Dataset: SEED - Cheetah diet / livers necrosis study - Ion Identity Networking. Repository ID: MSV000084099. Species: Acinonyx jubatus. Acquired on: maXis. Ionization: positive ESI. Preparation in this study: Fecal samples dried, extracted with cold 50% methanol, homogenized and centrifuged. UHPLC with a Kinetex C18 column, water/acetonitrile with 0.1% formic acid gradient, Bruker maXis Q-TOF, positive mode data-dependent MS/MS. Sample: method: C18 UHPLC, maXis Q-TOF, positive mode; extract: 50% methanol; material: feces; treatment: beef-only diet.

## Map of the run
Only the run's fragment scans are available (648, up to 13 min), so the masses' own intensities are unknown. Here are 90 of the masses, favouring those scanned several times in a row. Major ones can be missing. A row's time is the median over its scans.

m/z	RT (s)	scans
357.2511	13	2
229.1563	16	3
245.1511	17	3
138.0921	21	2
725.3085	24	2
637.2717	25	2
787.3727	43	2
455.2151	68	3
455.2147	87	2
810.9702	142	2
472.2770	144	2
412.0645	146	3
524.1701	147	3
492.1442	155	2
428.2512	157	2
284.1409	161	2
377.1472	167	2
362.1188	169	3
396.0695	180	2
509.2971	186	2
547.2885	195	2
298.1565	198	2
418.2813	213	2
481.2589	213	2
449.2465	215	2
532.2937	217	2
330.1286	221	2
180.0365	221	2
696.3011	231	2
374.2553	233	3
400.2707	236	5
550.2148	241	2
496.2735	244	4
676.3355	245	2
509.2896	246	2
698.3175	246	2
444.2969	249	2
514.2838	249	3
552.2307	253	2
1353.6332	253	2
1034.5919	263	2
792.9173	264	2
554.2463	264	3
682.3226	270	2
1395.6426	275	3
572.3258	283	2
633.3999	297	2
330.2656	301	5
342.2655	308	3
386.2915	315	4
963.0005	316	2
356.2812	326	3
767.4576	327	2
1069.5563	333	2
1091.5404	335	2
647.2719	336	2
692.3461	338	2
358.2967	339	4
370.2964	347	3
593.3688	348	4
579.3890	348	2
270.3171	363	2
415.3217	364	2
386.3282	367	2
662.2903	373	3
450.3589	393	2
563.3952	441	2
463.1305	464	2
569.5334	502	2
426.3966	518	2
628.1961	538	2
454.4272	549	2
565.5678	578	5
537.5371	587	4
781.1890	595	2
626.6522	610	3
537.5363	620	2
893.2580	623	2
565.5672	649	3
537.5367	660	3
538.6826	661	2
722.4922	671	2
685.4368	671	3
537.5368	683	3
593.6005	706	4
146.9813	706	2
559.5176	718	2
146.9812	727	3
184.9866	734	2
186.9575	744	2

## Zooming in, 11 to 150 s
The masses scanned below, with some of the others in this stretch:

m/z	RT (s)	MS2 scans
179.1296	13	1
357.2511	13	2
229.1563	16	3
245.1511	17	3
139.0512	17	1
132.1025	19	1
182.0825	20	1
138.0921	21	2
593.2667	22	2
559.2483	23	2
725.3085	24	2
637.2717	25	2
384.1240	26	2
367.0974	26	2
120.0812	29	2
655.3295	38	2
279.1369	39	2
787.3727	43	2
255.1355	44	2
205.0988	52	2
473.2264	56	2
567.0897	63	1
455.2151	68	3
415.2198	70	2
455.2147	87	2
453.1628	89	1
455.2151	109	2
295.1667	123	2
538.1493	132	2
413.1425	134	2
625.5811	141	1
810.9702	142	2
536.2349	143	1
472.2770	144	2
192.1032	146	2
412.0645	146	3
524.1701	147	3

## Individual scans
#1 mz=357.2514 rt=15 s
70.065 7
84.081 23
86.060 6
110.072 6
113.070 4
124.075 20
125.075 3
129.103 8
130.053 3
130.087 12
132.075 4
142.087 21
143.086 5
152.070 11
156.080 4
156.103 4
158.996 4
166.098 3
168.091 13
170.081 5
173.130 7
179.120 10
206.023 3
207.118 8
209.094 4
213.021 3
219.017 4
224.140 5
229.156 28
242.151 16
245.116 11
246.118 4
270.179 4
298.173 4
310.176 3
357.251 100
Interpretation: Ion formula probably C17H33N4O4+. The call may need more than this one scan.
Peak formulas, by exact mass: 357.251: C17H33N4O4+ precursor; 242.151: C11H20N3O3+; 229.156: C11H21N2O3+; 224.140: C11H18N3O2+; 179.120: C10H15N2O+; 173.130: C8H17N2O2+; 170.081: C8H12NO3+; 166.098: C8H12N3O+; 156.103: C8H14NO2+; 152.070: C8H10NO2+; 143.086: C11H11+; 142.087: C7H12NO2+; 130.087: C6H12NO2+; 129.103: C6H13N2O+; 124.075: C7H10NO+; 113.070: C5H9N2O+; 110.072: C5H8N3+; 86.060: C4H8NO+; 84.081: C5H10N+; 70.065: C4H8N+

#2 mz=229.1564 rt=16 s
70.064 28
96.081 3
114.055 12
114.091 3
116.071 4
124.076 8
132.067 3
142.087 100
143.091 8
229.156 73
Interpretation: [M]+ of C11H21N2O3; best candidate, uncertain: Tmap, CC(C(=O)N1CCCC1C(=O)[O-])[N+](C)(C)C.
Chance of each structure: Tmap, CC(C(=O)N1CCCC1C(=O)[O-])[N+](C)(C)C as [M]+ (66%); C[N+](C)(C)CCC(=O)N1CCCC1C(=O)O as [M]+ (in silico) (3%); none of these (31%)
Peak formulas, by exact mass: 229.156: C11H21N2O3+ precursor; 142.087: C7H12NO2+; 124.076: C7H10NO+; 116.071: C5H10NO2+; 114.055: C5H8NO2+; 70.064: C4H8N+

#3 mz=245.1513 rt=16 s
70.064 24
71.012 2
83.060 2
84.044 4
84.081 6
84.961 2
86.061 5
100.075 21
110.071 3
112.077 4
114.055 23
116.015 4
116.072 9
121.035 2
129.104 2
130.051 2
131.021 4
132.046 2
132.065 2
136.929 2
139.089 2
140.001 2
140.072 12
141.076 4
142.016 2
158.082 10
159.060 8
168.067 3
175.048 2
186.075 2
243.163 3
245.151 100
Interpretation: Likely formula C11H21N2O4 ([M]+, ion C11H21N2O4+).
Chance of each structure for C11H21N2O4 [M]+: C[N+](C)(C)C(CO)C(=O)N1CCCC1C(=O)O (in silico) (18%); none of these (82%)
Peak formulas, by exact mass: 245.151: C11H21N2O4+ precursor; 186.075: C8H12NO4+; 168.067: C8H10NO3+; 158.082: C7H12NO3+; 140.072: C7H10NO2+; 139.089: C7H11N2O+; 132.065: C5H10NO3+; 132.046: C8H6NO+; 130.051: C5H8NO3+; 129.104: C6H13N2O+; 116.072: C5H10NO2+; 114.055: C5H8NO2+; 112.077: C6H10NO+; 100.075: C5H10NO+; 86.061: C4H8NO+; 84.081: C5H10N+; 84.044: C4H6NO+; 83.060: C4H7N2+; 71.012: C3H3O2+; 70.064: C4H8N+

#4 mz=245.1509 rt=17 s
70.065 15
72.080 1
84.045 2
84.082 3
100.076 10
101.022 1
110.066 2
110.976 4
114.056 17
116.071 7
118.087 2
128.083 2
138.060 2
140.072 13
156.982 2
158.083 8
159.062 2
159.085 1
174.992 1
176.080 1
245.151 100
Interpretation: Likely formula C11H21N2O4 ([M]+, ion C11H21N2O4+).
Chance of each structure for C11H21N2O4 [M]+: C[N+](C)(C)C(CO)C(=O)N1CCCC1C(=O)O (in silico) (18%); none of these (82%)
Peak formulas, by exact mass: 245.151: C11H21N2O4+ precursor; 158.083: C7H12NO3+; 140.072: C7H10NO2+; 118.087: C5H12NO2+; 116.071: C5H10NO2+; 114.056: C5H8NO2+; 101.022: C4H5O3+; 100.076: C5H10NO+; 84.082: C5H10N+; 84.045: C4H6NO+; 72.080: C4H10N+; 70.065: C4H8N+

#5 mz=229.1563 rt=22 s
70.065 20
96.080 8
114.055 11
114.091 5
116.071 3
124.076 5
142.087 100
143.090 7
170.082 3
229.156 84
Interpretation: [M]+ of C11H21N2O3; best candidate, uncertain: Tmap, CC(C(=O)N1CCCC1C(=O)[O-])[N+](C)(C)C.
Chance of each structure: Tmap, CC(C(=O)N1CCCC1C(=O)[O-])[N+](C)(C)C as [M]+ (69%); C[N+](C)(C)CCC(=O)N1CCCC1C(=O)O as [M]+ (in silico) (3%); none of these (28%)
Peak formulas, by exact mass: 229.156: C11H21N2O3+ precursor; 142.087: C7H12NO2+; 124.076: C7H10NO+; 114.091: C6H12NO+; 114.055: C5H8NO2+; 96.080: C6H10N+; 70.065: C4H8N+

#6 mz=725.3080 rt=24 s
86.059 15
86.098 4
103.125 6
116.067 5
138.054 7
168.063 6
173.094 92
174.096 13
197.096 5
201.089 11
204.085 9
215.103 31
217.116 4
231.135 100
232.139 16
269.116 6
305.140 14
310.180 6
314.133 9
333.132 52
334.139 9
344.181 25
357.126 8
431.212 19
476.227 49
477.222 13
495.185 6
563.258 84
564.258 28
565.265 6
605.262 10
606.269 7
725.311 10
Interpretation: Ion formula probably C29H49N4O17+.
Peak formulas, by exact mass: 725.311: C29H49N4O17+ precursor; 563.258: C23H39N4O12+; 476.227: C20H34N3O10+; 231.135: C10H19N2O4+; 215.103: C9H15N2O4+; 201.089: C8H13N2O4+; 197.096: C14H13O+; 173.094: C7H13N2O3+; 168.063: C3H10N3O5+; 103.125: C5H15N2+; 86.098: C5H12N+; 86.059: C4H8NO+

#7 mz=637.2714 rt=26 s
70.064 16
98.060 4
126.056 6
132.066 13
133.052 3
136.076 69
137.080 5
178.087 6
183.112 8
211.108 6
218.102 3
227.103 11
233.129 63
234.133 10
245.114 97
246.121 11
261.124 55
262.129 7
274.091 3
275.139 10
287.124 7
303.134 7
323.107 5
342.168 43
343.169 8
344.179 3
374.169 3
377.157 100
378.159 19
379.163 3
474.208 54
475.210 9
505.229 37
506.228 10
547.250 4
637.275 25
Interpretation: Likely formula C29H40N4O12 ([M+H]+, ion C29H41N4O12+).
Peak formulas, by exact mass: 637.275: C29H41N4O12+ precursor; 261.124: C14H17N2O3+; 245.114: C10H17N2O5+; 233.129: C13H17N2O2+; 227.103: C10H15N2O4+; 211.108: C10H15N2O3+; 183.112: C9H15N2O2+; 178.087: C10H12NO2+; 136.076: C8H10NO+; 132.066: C5H10NO3+; 126.056: C6H8NO2+; 98.060: C5H8NO+; 70.064: C4H8N+

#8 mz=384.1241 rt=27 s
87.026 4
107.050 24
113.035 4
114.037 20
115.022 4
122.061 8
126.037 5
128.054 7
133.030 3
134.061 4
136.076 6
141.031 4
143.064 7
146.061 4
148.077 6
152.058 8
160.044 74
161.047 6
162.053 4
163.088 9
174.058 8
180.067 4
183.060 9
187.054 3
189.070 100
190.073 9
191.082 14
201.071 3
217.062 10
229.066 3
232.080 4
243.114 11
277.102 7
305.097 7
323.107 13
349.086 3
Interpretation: [M+H]+ of C16H21N3O6S; a weak lead is amoxicilloic acid, CC1(C)SC(C(NC(=O)C(N)c2ccc(O)cc2)C(=O)O)NC1C(=O)O or something close to it.
Peak formulas, by exact mass: 323.107: C15H19N2O4S+; 305.097: C15H17N2O3S+; 277.102: C14H17N2O2S+; 243.114: C14H15N2O2+; 217.062: C11H9N2O3+; 191.082: C10H11N2O2+; 183.060: C8H11N2OS+; 180.067: C9H10NO3+; 174.058: C7H12NO2S+; 163.088: C9H11N2O+; 160.044: C6H10NO2S+; 148.077: C9H10NO+; 143.064: C6H11N2S+; 141.031: C5H5N2O3+; 136.076: C8H10NO+; 128.054: C6H10NS+; 126.037: C6H8NS+; 122.061: C7H8NO+; 114.037: C5H8NS+; 107.050: C7H7O+

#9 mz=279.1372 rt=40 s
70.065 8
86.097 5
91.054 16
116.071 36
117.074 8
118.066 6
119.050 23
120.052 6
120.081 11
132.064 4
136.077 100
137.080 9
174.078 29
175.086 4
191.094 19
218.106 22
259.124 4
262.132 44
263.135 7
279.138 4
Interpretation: [M+H]+ of C14H18N2O4; probably tyrosyl-proline, NC(Cc1ccc(O)cc1)C(=O)N1CCCC1C(=O)O or a near isomer. Likely class: Carboxylic acids and derivatives. This scan alone may not settle the call.
Peak formulas, by exact mass: 279.138: C14H19N2O4+ precursor; 175.086: C10H11N2O+; 174.078: C7H12NO4+; 136.077: C8H10NO+; 120.081: C8H10N+; 119.050: C8H7O+; 118.066: C8H8N+; 116.071: C5H10NO2+; 91.054: C7H7+; 86.097: C5H12N+; 70.065: C4H8N+

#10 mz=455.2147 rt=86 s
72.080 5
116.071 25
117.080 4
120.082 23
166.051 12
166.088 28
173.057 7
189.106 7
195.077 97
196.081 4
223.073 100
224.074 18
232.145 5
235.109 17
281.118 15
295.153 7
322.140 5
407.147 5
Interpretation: Low-mass fragments fit 116.071 C5H10NO2+, 72.080 C4H10N+.

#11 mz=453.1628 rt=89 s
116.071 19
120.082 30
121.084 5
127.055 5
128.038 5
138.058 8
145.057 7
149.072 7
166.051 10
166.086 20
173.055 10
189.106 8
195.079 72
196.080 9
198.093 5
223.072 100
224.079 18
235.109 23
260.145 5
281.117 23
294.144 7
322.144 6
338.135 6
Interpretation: Likely formula C19H24N4O9 ([M+H]+, ion C19H25N4O9+).
Chance of each structure for C19H24N4O9 [M+H]+: NC(CC(=O)O)C(=O)NCC(=O)NC(CC(=O)O)C(=O)NC(Cc1ccccc1)C(=O)O (in silico) (8%); NCC(=O)NC(CC(=O)O)C(=O)NC(CC(=O)O)C(=O)NC(Cc1ccccc1)C(=O)O (in silico) (7%); none of these (85%)
Peak formulas, by exact mass: 338.135: C15H20N3O6+; 294.144: C14H20N3O4+; 235.109: C12H15N2O3+; 224.079: C7H14NO7+; 223.072: C10H11N2O4+; 198.093: C13H12NO+; 173.055: C6H9N2O4+; 166.051: C8H8NO3+; 149.072: C8H9N2O+; 127.055: C10H7+; 120.082: C8H10N+; 116.071: C5H10NO2+

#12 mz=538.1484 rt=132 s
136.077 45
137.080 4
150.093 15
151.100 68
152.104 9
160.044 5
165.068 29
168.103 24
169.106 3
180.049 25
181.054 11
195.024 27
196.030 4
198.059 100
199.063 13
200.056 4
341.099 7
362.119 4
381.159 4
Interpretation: Ion formula probably C23H28N3O10S+.
Peak formulas, by exact mass: 362.119: C17H20N3O4S+; 198.059: C9H12NO2S+; 196.030: C5H10NO5S+; 168.103: C9H14NO2+; 165.068: C8H9N2O2+; 160.044: C6H10NO2S+; 150.093: C9H12NO+; 136.077: C8H10NO+

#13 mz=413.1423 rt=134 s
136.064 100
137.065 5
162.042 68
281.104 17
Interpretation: Likely N6-Threonylcarbamoyladenosine, CC(O)C(NC(=O)Nc1ncnc2c1ncn2C1OC(CO)C(O)C1O)C(=O)O (C15H20N6O8, [M+H]+).
Chance of each structure for C15H20N6O8 [M+H]+: N6-Threonylcarbamoyladenosine, CC(O)C(NC(=O)Nc1ncnc2c1ncn2C1OC(CO)C(O)C1O)C(=O)O (75%); none of these (25%)

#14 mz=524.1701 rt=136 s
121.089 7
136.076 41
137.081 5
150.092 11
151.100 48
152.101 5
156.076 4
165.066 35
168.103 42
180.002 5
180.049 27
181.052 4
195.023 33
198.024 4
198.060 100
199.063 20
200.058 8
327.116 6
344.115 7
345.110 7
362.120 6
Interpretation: Ion formula probably C23H30N3O9S+.
Peak formulas, by exact mass: 168.103: C9H14NO2+; 165.066: C8H9N2O2+; 156.076: C6H10N3O2+; 150.092: C9H12NO+; 136.076: C8H10NO+

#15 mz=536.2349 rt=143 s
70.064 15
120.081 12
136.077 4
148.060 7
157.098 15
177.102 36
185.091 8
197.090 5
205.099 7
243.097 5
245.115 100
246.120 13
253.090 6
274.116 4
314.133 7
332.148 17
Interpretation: Likely formula C24H33N5O9 ([M+H]+, ion C24H34N5O9+).
Chance of each structure for C24H33N5O9 [M+H]+: NCC(=O)NC(Cc1ccccc1)C(=O)NC(CO)C(=O)N1CCCC1C(=O)NC(CCC(=O)O)C(=O)O (in silico) (22%); none of these (78%)
Peak formulas, by exact mass: 245.115: C10H17N2O5+; 205.099: C11H13N2O2+; 177.102: C10H13N2O+; 157.098: C7H13N2O2+; 148.060: C5H10NO4+; 136.077: C8H10NO+; 120.081: C8H10N+; 70.064: C4H8N+

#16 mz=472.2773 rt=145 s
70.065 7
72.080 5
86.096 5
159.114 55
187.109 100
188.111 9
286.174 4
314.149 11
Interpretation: Ion formula probably C21H38N5O7+.
Peak formulas, by exact mass: 314.149: C12H20N5O5+; 187.109: C8H15N2O3+; 159.114: C7H15N2O2+; 86.096: C5H12N+; 72.080: C4H10N+; 70.065: C4H8N+

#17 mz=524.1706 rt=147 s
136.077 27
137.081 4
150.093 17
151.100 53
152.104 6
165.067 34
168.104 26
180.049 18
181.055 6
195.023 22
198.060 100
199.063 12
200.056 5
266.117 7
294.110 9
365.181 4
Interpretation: Ion formula probably C23H30N3O9S+.
Peak formulas, by exact mass: 365.181: C20H29O4S+; 168.104: C9H14NO2+; 165.067: C8H9N2O2+; 150.093: C9H12NO+; 136.077: C8H10NO+

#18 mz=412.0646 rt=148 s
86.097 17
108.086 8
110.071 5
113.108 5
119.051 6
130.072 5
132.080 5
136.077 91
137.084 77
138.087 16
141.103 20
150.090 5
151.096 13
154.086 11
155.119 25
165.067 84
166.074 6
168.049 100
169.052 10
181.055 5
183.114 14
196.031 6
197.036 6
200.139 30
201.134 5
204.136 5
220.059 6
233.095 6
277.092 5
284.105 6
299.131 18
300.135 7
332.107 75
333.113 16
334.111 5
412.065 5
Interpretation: Neutral losses: SO3 to 332.107. Low-mass fragments fit 113.108 C6H13N2+, 86.097 C5H12N+. Possible markers: 86.097 (leucine or isoleucine immonium). Formula candidates: C16H18N3O6S2+, score 0.22.

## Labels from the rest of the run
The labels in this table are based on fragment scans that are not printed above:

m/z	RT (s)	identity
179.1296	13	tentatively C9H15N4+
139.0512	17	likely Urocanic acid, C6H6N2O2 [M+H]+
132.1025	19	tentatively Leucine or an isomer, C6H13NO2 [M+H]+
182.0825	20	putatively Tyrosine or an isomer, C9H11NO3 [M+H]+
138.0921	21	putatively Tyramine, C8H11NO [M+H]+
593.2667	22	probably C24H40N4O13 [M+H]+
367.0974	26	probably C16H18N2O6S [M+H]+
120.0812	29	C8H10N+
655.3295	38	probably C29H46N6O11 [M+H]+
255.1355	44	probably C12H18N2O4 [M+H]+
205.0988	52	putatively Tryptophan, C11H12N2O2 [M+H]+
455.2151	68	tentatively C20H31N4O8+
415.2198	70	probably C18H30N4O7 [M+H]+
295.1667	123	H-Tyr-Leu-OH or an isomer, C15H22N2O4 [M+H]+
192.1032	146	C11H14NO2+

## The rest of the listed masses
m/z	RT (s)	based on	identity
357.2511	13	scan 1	tentatively C17H33N4O4+
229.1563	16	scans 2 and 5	tentatively Tmap, C11H21N2O3 [M]+
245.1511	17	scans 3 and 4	probably C11H21N2O4 [M]+
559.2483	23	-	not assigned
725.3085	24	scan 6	tentatively C29H49N4O17+
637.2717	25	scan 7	probably C29H40N4O12 [M+H]+
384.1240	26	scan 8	tentatively amoxicilloic acid or an isomer, C16H21N3O6S [M+H]+
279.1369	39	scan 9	likely tyrosyl-proline or an isomer, C14H18N2O4 [M+H]+
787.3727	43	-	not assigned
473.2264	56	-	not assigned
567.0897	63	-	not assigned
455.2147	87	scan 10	not assigned
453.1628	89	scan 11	probably C19H24N4O9 [M+H]+
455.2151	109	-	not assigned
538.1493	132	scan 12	tentatively C23H28N3O10S+
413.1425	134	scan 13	likely N6-Threonylcarbamoyladenosine, C15H20N6O8 [M+H]+
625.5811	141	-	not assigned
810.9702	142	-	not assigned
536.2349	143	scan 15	probably C24H33N5O9 [M+H]+
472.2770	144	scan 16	tentatively C21H38N5O7+
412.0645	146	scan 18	not assigned
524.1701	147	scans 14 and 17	tentatively C23H30N3O9S+